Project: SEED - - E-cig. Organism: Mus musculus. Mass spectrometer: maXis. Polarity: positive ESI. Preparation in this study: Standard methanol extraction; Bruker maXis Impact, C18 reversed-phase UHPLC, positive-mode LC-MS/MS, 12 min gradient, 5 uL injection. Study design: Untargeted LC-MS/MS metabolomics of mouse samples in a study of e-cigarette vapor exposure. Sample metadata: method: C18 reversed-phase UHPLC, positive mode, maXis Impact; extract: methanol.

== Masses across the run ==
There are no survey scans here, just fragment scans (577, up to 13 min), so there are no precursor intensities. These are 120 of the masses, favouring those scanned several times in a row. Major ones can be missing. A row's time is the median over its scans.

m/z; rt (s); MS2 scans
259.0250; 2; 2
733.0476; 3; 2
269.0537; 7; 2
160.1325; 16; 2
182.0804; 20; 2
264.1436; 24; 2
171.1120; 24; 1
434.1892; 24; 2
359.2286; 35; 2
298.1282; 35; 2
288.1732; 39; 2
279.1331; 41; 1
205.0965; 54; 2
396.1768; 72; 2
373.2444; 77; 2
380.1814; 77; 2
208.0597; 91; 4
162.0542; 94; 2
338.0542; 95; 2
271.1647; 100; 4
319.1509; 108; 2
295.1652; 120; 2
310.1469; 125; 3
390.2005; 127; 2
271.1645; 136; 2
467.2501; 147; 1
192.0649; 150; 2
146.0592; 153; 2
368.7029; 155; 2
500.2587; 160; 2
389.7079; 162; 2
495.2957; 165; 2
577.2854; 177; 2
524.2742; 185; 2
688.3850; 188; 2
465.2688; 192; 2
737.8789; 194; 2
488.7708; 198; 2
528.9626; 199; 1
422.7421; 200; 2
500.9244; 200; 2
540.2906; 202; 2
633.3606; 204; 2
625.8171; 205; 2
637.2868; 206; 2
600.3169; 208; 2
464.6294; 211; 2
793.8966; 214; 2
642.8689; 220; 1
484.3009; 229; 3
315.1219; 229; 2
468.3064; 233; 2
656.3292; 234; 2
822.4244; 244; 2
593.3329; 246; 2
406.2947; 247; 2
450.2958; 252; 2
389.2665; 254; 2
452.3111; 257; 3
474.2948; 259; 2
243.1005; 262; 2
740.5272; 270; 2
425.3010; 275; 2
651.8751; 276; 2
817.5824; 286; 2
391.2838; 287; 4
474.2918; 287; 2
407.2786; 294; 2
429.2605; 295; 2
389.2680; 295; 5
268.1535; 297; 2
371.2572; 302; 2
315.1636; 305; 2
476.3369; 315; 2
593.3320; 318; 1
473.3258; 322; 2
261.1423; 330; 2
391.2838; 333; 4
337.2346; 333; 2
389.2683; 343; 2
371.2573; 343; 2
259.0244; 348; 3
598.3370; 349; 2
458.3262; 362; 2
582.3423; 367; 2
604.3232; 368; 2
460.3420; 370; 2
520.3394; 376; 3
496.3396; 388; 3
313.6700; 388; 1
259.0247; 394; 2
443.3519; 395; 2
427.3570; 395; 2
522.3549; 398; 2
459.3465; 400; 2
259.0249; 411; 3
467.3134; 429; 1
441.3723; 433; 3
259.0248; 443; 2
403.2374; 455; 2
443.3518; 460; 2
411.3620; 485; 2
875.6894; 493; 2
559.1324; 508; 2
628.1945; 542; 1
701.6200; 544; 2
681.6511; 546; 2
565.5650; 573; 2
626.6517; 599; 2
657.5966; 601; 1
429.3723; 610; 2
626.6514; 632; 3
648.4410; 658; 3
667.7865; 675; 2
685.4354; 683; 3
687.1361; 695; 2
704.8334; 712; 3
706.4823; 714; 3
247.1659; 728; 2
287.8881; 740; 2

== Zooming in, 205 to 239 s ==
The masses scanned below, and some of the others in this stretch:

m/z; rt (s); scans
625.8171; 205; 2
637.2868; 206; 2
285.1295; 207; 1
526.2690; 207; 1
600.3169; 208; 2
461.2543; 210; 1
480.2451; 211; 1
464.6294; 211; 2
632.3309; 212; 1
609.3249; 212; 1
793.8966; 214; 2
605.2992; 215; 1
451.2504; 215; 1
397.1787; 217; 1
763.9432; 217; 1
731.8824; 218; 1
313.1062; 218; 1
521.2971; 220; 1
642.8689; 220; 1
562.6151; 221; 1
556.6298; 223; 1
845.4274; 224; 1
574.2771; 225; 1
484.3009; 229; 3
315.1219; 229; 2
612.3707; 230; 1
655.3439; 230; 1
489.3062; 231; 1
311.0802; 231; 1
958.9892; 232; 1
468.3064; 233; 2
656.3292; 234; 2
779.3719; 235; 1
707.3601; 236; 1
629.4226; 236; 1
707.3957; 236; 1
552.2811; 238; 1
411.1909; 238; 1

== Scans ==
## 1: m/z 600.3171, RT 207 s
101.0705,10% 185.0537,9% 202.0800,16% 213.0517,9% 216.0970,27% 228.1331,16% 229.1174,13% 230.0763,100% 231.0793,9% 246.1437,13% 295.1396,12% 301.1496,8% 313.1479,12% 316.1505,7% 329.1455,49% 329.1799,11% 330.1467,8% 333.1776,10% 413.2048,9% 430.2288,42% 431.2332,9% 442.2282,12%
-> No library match. Formula: undetermined. Fragments with one fitting formula: 101.0705 C4H9N2O+.

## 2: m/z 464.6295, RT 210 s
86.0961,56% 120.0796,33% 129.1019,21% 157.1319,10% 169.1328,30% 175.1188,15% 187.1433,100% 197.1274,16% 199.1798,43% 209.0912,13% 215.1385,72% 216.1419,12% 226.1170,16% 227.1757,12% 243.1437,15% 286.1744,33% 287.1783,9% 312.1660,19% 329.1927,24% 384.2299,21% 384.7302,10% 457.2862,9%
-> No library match. Formula: undetermined. Fragments with one fitting formula: 169.1328 C9H17N2O+, 129.1019 C6H13N2O+, 120.0796 C8H10N+, 86.0961 C5H12N+.

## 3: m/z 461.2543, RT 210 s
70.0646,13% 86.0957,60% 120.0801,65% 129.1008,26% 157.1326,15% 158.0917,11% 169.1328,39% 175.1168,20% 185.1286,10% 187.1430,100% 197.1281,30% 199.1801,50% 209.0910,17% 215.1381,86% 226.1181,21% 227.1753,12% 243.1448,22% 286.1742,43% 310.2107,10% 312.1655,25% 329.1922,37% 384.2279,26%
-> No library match. Formula: undetermined. Fragments with one fitting formula: 169.1328 C9H17N2O+, 157.1326 C8H17N2O+, 120.0801 C8H10N+, 86.0957 C5H12N+, 70.0646 C4H8N+.

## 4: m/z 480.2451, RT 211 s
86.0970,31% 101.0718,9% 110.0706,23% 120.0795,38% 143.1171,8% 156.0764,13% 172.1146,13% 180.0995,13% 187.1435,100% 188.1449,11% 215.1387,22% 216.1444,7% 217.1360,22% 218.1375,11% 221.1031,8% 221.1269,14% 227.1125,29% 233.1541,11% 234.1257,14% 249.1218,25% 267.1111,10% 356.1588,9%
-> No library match. Formula: undetermined. Fragments with one fitting formula: 143.1171 C7H15N2O+, 120.0795 C8H10N+.

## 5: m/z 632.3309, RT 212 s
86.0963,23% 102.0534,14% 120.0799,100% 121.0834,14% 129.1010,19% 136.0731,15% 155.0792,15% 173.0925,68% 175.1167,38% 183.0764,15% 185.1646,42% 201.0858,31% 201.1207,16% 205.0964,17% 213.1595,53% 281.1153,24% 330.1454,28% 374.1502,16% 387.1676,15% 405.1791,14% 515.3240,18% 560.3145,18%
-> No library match. Formula: undetermined. Fragments with one fitting formula: 120.0799 C8H10N+, 86.0963 C5H12N+.

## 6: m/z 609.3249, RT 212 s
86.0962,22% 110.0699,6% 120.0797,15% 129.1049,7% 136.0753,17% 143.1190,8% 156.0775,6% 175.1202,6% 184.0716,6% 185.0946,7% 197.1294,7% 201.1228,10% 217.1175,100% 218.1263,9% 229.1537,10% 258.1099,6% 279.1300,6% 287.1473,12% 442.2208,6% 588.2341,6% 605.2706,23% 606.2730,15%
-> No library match. Formula: undetermined. Fragments with one fitting formula: 136.0753 C8H10NO+, 120.0797 C8H10N+, 110.0699 C5H8N3+, 86.0962 C5H12N+.

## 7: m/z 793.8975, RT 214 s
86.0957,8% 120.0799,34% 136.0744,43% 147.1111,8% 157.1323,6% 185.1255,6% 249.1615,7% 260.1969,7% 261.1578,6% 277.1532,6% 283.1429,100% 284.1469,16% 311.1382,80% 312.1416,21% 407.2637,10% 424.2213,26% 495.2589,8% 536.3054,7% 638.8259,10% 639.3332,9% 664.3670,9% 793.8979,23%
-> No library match. Formula: undetermined. Fragments with one fitting formula: 147.1111 C6H15N2O2+, 120.0799 C8H10N+, 86.0957 C5H12N+.

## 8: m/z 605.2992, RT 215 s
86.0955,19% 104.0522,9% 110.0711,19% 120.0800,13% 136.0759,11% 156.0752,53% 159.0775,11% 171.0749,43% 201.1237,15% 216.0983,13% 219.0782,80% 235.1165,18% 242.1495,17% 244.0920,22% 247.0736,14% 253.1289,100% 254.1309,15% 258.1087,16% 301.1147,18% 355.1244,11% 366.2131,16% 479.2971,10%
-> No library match. Formula: undetermined. Fragments with one fitting formula: 171.0749 C7H11N2O3+, 156.0752 C6H10N3O2+, 120.0800 C8H10N+, 86.0955 C5H12N+.

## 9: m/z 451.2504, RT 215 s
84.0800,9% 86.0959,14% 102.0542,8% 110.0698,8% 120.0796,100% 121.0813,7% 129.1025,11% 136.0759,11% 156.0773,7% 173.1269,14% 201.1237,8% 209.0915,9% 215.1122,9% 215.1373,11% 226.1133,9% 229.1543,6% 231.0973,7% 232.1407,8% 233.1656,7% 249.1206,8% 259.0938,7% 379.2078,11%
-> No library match. Formula: undetermined. Fragments with one fitting formula: 120.0796 C8H10N+, 110.0698 C5H8N3+, 102.0542 C4H8NO2+, 86.0959 C5H12N+, 84.0800 C5H10N+.

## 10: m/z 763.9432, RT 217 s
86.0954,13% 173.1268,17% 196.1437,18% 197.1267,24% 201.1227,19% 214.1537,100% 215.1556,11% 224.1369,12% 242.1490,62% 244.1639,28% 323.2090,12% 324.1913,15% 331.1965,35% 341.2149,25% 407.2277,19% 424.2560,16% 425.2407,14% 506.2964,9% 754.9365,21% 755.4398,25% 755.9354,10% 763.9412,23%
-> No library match. Formula: undetermined. Fragments with one fitting formula: 86.0954 C5H12N+.

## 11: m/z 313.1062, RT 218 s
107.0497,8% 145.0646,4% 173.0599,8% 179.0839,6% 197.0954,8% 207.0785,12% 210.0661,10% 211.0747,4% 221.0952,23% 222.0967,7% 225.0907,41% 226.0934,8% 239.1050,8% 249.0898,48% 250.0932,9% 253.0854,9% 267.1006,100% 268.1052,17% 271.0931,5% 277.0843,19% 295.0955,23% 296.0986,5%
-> Composition C18H17O5+; not identified further. (p = 1.00).
Assigned peaks: 145.0646 C10H9O+; 179.0839 C14H11+; 197.0954 C14H13O+; 207.0785 C15H11O+; 211.0747 C14H11O2+; 221.0952 C16H13O+ (loss of C2H4O4); 225.0907 C15H13O2+ (loss of C3H4O3); 239.1050 C16H15O2+ (loss of C2H2O3); 249.0898 C17H13O2+ (loss of CH2O2 + H2O); 253.0854 C16H13O3+ (loss of C2H4O2); 267.1006 C17H15O3+ (loss of CH2O2); 277.0843 C18H13O3+ (loss of 2 H2O); 295.0955 C18H15O4+ (loss of H2O)

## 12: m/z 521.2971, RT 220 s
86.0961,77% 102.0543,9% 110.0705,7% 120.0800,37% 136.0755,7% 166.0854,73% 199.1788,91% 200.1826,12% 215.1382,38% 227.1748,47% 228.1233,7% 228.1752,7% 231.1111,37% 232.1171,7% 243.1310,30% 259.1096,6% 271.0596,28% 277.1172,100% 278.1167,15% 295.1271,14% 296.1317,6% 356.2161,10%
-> Likely formula C26H40N4O7 ([M+H]+, ion C26H41N4O7+). (p = 0.97).
Possible structures for C26H40N4O7 [M+H]+ (probability): 0.11 CCC(C)C(N)C(=O)NC(C(=O)NC(CCC(=O)O)C(=O)NC(Cc1ccccc1)C(=O)O)C(C)CC (in silico); 0.04 CCC(C)C(N)C(=O)NC(CC(C)C)C(=O)NC(CCC(=O)O)C(=O)NC(Cc1ccccc1)C(=O)O (in silico); 0.04 CCC(C)C(NC(=O)C(N)CC(C)C)C(=O)NC(CCC(=O)O)C(=O)NC(Cc1ccccc1)C(=O)O (in silico); 0.81 other
Assigned peaks: 86.0961 C5H12N+; 102.0543 C4H8NO2+; 110.0705 C5H8N3+; 120.0800 C8H10N+; 136.0755 C8H10NO+; 166.0854 C9H12NO2+; 199.1788 C11H23N2O+; 215.1382 C10H19N2O3+; 227.1748 C12H23N2O2+; 231.1111 C13H15N2O2+; 259.1096 C19H15O+; 277.1172 C14H17N2O4+; 278.1167 C18H16NO2+; 295.1271 C14H19N2O5+; 356.2161 C17H30N3O5+

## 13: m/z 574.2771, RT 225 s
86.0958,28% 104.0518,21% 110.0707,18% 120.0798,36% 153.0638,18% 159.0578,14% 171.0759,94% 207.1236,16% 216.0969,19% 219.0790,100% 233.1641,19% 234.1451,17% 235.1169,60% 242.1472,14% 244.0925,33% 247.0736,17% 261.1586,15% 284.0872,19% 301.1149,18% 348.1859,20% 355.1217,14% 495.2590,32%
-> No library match. Formula: undetermined. Fragments with one fitting formula: 120.0798 C8H10N+, 86.0958 C5H12N+.

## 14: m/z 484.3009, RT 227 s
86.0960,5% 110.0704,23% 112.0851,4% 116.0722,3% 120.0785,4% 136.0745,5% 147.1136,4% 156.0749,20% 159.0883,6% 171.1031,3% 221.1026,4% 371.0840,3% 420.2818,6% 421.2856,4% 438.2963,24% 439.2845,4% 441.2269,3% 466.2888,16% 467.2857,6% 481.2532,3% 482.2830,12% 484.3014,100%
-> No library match. Formula: undetermined. Losses from the precursor: H2O to 466.2888, CH2O2 + H2O to 420.2818. Fragments with one fitting formula: 156.0749 C6H10N3O2+, 110.0704 C5H8N3+, 86.0960 C5H12N+.

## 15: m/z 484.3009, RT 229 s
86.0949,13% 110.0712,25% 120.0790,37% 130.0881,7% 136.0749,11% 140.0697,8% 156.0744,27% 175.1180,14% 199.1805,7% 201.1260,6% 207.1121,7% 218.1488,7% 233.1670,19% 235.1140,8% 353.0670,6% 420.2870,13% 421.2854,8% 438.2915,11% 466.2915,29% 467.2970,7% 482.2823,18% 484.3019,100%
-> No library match. Formula: undetermined. Fragments with one fitting formula: 136.0749 C8H10NO+.

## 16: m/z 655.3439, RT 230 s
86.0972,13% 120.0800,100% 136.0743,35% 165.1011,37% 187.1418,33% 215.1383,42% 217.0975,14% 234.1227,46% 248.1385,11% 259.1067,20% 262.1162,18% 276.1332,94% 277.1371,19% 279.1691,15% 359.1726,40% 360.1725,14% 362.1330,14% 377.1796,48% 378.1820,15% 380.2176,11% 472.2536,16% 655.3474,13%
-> Likely formula C33H46N6O8 ([M+H]+, ion C33H47N6O8+). (p = 0.95).
Possible structures for C33H46N6O8 [M+H]+ (probability): 0.13 CCC(C)C(NC(=O)C(NC(=O)C(CCC(N)=O)NC(=O)C(N)Cc1ccccc1)C(C)O)C(=O)NC(Cc1ccccc1)C(=O)O (in silico); 0.08 CC(C)CC(NC(=O)C(NC(=O)C(CCC(N)=O)NC(=O)C(N)Cc1ccccc1)C(C)O)C(=O)NC(Cc1ccccc1)C(=O)O (in silico); 0.79 other
Assigned peaks: 120.0800 C8H10N+; 136.0743 C8H10NO+; 165.1011 C9H13N2O+; 215.1383 C10H19N2O3+; 234.1227 C12H16N3O2+; 248.1385 C13H18N3O2+; 259.1067 C14H15N2O3+; 262.1162 C13H16N3O3+; 276.1332 C14H18N3O3+; 279.1691 C15H23N2O3+; 359.1726 C23H23N2O2+; 362.1330 C17H20N3O6+; 377.1796 C18H25N4O5+; 472.2536 C24H34N5O5+; 655.3474 precursor

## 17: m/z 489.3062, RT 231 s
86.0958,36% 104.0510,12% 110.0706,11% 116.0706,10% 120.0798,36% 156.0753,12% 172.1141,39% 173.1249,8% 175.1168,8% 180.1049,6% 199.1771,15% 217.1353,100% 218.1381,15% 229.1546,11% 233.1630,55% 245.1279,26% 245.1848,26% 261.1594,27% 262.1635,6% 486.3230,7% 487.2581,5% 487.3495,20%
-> Likely formula C23H44N4O5S ([M+H]+, ion C23H45N4O5S+). (p = 0.91).
Assigned peaks: 86.0958 C5H12N+; 110.0706 C5H8N3+; 116.0706 C5H10NO2+; 120.0798 C8H10N+; 156.0753 C6H10N3O2+; 172.1141 C9H18NS+; 180.1049 C7H18NO2S+; 217.1353 C10H21N2OS+; 229.1546 C14H19N3+•; 233.1630 C14H21N2O+; 245.1279 C14H17N2O2+; 245.1848 C12H25N2O3+; 261.1594 C15H21N2O2+

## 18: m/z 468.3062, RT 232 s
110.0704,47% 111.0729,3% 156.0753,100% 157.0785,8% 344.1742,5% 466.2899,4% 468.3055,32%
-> Likely formula C24H41N3O6 ([M+H]+, ion C24H42N3O6+). (p = 0.95).
Assigned peaks: 110.0704 C5H8N3+; 156.0753 C6H10N3O2+; 468.3055 precursor

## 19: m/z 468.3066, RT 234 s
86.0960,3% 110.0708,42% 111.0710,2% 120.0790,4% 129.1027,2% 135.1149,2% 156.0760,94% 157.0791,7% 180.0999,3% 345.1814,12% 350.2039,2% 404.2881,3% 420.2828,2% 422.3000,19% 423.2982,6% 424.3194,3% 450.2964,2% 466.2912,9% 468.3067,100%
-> Likely formula C24H41N3O6 ([M+H]+, ion C24H42N3O6+). A better scan would help confirm this. (p = 0.89).
Assigned peaks: 110.0708 C5H8N3+; 156.0760 C6H10N3O2+; 422.3000 C23H40N3O4+ (loss of CH2O2); 468.3067 precursor

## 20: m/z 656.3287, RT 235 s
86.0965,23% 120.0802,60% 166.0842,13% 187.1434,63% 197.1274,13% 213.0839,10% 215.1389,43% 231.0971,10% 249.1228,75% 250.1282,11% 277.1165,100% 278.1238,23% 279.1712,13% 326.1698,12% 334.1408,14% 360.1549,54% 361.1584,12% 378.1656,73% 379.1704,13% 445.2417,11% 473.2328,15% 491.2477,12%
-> Likely formula C33H45N5O9 ([M+H]+, ion C33H46N5O9+). (p = 0.98).
Possible structures for C33H45N5O9 [M+H]+ (probability): 0.12 CCC(C)C(NC(=O)C(NC(=O)C(CCC(=O)O)NC(=O)C(N)Cc1ccccc1)C(C)O)C(=O)NC(Cc1ccccc1)C(=O)O (in silico); 0.07 CC(C)CC(NC(=O)C(NC(=O)C(CCC(=O)O)NC(=O)C(N)Cc1ccccc1)C(C)O)C(=O)NC(Cc1ccccc1)C(=O)O (in silico); 0.81 other
Assigned peaks: 86.0965 C5H12N+; 120.0802 C8H10N+; 166.0842 C7H10N4O+•; 187.1434 C9H19N2O2+; 197.1274 C10H17N2O2+; 215.1389 C10H19N2O3+; 231.0971 C9H15N2O5+; 249.1228 C13H17N2O3+; 277.1165 C14H17N2O4+; 278.1238 C12H16N5O3+; 326.1698 C15H24N3O5+; 334.1408 C21H20NO3+; 473.2328 C21H35N3O9+•; 491.2477 C24H35N4O7+

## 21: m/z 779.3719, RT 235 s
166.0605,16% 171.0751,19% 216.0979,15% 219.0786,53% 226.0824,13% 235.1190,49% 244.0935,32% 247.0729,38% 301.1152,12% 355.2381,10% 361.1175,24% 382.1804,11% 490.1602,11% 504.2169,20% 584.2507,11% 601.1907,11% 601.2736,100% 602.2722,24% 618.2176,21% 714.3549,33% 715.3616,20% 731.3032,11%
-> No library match. Formula: undetermined. Fragments with one fitting formula: 171.0751 C7H11N2O3+.

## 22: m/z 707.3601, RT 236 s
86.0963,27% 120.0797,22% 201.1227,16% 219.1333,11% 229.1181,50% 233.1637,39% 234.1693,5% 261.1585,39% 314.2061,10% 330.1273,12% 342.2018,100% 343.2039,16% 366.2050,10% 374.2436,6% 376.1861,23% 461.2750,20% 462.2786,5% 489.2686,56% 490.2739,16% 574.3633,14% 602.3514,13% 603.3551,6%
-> Likely formula C33H50N6O11 ([M+H]+, ion C33H51N6O11+). (p = 0.89).
Assigned peaks: 86.0963 C5H12N+; 120.0797 C8H10N+; 201.1227 C9H17N2O3+; 233.1637 C14H21N2O+; 261.1585 C15H21N2O2+; 314.2061 C15H28N3O4+; 366.2050 C23H28NO3+; 602.3514 C31H48N5O7+

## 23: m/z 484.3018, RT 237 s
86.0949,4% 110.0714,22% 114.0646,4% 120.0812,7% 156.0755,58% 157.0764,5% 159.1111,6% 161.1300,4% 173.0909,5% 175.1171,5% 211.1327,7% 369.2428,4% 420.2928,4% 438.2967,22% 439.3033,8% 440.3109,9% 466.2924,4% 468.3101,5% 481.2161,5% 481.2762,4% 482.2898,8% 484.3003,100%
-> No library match. Formula: undetermined. Losses from the precursor: CO2 to 440.3109. Fragments with one fitting formula: 173.0909 C7H13N2O3+, 156.0755 C6H10N3O2+, 114.0646 C4H8N3O+.

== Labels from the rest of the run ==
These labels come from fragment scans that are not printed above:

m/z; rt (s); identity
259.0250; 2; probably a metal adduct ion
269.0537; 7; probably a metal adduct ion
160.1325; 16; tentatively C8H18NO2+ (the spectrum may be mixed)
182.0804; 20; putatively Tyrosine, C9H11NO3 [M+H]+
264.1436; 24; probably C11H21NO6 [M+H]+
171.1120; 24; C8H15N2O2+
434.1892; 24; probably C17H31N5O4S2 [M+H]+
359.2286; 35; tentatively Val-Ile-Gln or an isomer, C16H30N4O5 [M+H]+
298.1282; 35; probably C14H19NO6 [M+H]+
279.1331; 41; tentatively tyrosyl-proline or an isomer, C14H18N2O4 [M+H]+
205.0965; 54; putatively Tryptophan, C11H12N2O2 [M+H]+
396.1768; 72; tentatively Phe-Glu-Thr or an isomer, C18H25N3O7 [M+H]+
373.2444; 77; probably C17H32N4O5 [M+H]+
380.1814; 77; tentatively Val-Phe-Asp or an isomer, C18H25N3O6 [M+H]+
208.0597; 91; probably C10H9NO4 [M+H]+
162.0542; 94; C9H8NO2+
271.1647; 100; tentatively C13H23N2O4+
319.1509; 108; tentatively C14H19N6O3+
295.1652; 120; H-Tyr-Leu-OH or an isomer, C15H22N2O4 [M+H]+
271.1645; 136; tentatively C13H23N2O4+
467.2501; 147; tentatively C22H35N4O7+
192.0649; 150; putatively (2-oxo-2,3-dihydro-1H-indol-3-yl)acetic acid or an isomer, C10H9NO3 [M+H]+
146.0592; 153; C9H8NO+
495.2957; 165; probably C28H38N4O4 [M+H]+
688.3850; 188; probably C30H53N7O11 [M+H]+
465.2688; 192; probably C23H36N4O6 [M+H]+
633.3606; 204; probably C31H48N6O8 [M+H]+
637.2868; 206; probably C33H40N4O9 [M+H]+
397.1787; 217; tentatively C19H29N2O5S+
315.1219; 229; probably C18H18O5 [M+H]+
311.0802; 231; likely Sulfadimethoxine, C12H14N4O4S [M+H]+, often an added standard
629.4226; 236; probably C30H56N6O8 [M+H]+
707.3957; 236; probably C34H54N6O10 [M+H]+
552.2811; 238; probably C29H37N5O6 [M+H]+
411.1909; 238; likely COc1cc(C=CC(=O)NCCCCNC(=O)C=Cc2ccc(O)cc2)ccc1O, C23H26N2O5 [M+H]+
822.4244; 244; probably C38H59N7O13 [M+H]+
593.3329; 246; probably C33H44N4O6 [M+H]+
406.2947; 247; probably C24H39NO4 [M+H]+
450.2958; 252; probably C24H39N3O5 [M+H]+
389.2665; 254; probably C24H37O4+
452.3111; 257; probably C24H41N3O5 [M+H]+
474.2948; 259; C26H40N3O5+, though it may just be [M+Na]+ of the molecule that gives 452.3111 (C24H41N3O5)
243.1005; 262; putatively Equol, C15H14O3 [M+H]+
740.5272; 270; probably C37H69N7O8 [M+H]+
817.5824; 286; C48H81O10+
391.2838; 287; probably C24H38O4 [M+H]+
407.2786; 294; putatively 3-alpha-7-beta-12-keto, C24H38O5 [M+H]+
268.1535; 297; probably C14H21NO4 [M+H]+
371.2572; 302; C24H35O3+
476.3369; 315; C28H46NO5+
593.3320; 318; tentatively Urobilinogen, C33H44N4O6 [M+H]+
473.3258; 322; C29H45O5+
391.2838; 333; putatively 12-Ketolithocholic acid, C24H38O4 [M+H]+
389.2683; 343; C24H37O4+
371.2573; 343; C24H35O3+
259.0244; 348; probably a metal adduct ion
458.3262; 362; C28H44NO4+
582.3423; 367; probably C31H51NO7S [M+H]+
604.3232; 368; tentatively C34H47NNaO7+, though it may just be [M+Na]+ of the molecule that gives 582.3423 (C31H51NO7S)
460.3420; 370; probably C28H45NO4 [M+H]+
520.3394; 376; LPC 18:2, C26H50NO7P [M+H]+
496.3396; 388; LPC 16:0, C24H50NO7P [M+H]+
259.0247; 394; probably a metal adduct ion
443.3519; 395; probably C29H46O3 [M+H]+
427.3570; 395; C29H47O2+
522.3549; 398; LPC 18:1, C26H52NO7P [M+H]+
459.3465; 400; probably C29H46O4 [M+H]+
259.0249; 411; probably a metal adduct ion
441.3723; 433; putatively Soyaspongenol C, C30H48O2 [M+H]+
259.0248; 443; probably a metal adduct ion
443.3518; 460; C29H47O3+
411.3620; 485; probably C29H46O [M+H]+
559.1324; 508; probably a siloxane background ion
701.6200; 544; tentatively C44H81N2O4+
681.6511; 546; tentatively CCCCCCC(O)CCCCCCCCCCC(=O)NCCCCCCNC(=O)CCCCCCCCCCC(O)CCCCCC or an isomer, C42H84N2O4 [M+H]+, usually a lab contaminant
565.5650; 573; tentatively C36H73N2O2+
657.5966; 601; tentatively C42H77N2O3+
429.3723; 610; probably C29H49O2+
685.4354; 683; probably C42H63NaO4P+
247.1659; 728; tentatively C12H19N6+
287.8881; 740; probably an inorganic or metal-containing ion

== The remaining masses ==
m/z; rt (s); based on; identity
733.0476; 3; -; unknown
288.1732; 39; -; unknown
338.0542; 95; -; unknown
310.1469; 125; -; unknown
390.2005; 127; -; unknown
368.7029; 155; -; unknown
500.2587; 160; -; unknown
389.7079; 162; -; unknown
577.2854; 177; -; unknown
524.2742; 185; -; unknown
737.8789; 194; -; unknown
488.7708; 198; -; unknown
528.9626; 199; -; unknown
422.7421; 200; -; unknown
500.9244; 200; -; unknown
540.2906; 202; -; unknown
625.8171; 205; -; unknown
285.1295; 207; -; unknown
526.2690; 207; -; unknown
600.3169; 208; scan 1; unknown
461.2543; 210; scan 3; unknown
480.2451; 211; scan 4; unknown
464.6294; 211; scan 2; unknown
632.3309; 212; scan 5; unknown
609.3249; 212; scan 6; unknown
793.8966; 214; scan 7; unknown
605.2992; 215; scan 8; unknown
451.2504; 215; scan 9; unknown
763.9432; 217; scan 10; unknown
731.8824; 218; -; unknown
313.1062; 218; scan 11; C18H17O5+
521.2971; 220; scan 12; probably C26H40N4O7 [M+H]+
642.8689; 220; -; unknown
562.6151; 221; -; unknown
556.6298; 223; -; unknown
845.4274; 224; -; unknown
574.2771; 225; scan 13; unknown
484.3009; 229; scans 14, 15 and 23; unknown
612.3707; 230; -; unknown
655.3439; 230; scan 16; probably C33H46N6O8 [M+H]+
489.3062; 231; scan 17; probably C23H44N4O5S [M+H]+
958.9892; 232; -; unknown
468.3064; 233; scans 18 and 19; probably C24H41N3O6 [M+H]+
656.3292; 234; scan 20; probably C33H45N5O9 [M+H]+
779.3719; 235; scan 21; unknown
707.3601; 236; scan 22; probably C33H50N6O11 [M+H]+
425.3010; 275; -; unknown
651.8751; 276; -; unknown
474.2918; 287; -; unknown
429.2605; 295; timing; probably [M+Na]+ of the molecule that gives 407.2786 (putatively 3-alpha-7-beta-12-keto)
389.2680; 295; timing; probably [M+H-H2O]+ of the molecule that gives 407.2786 (putatively 3-alpha-7-beta-12-keto)
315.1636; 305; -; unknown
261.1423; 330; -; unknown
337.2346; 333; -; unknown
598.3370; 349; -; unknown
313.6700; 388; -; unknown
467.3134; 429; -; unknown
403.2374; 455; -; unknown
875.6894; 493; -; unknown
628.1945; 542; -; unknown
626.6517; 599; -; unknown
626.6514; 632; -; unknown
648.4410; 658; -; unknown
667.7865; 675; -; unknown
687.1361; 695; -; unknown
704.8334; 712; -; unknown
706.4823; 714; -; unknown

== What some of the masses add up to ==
- At 294 s, 3 masses probably come from one molecule, putatively 3-alpha-7-beta-12-keto (C24H38O5): 407.2786 [M+H]+, 429.2605 [M+Na]+ and 389.2680 [M+H-H2O]+.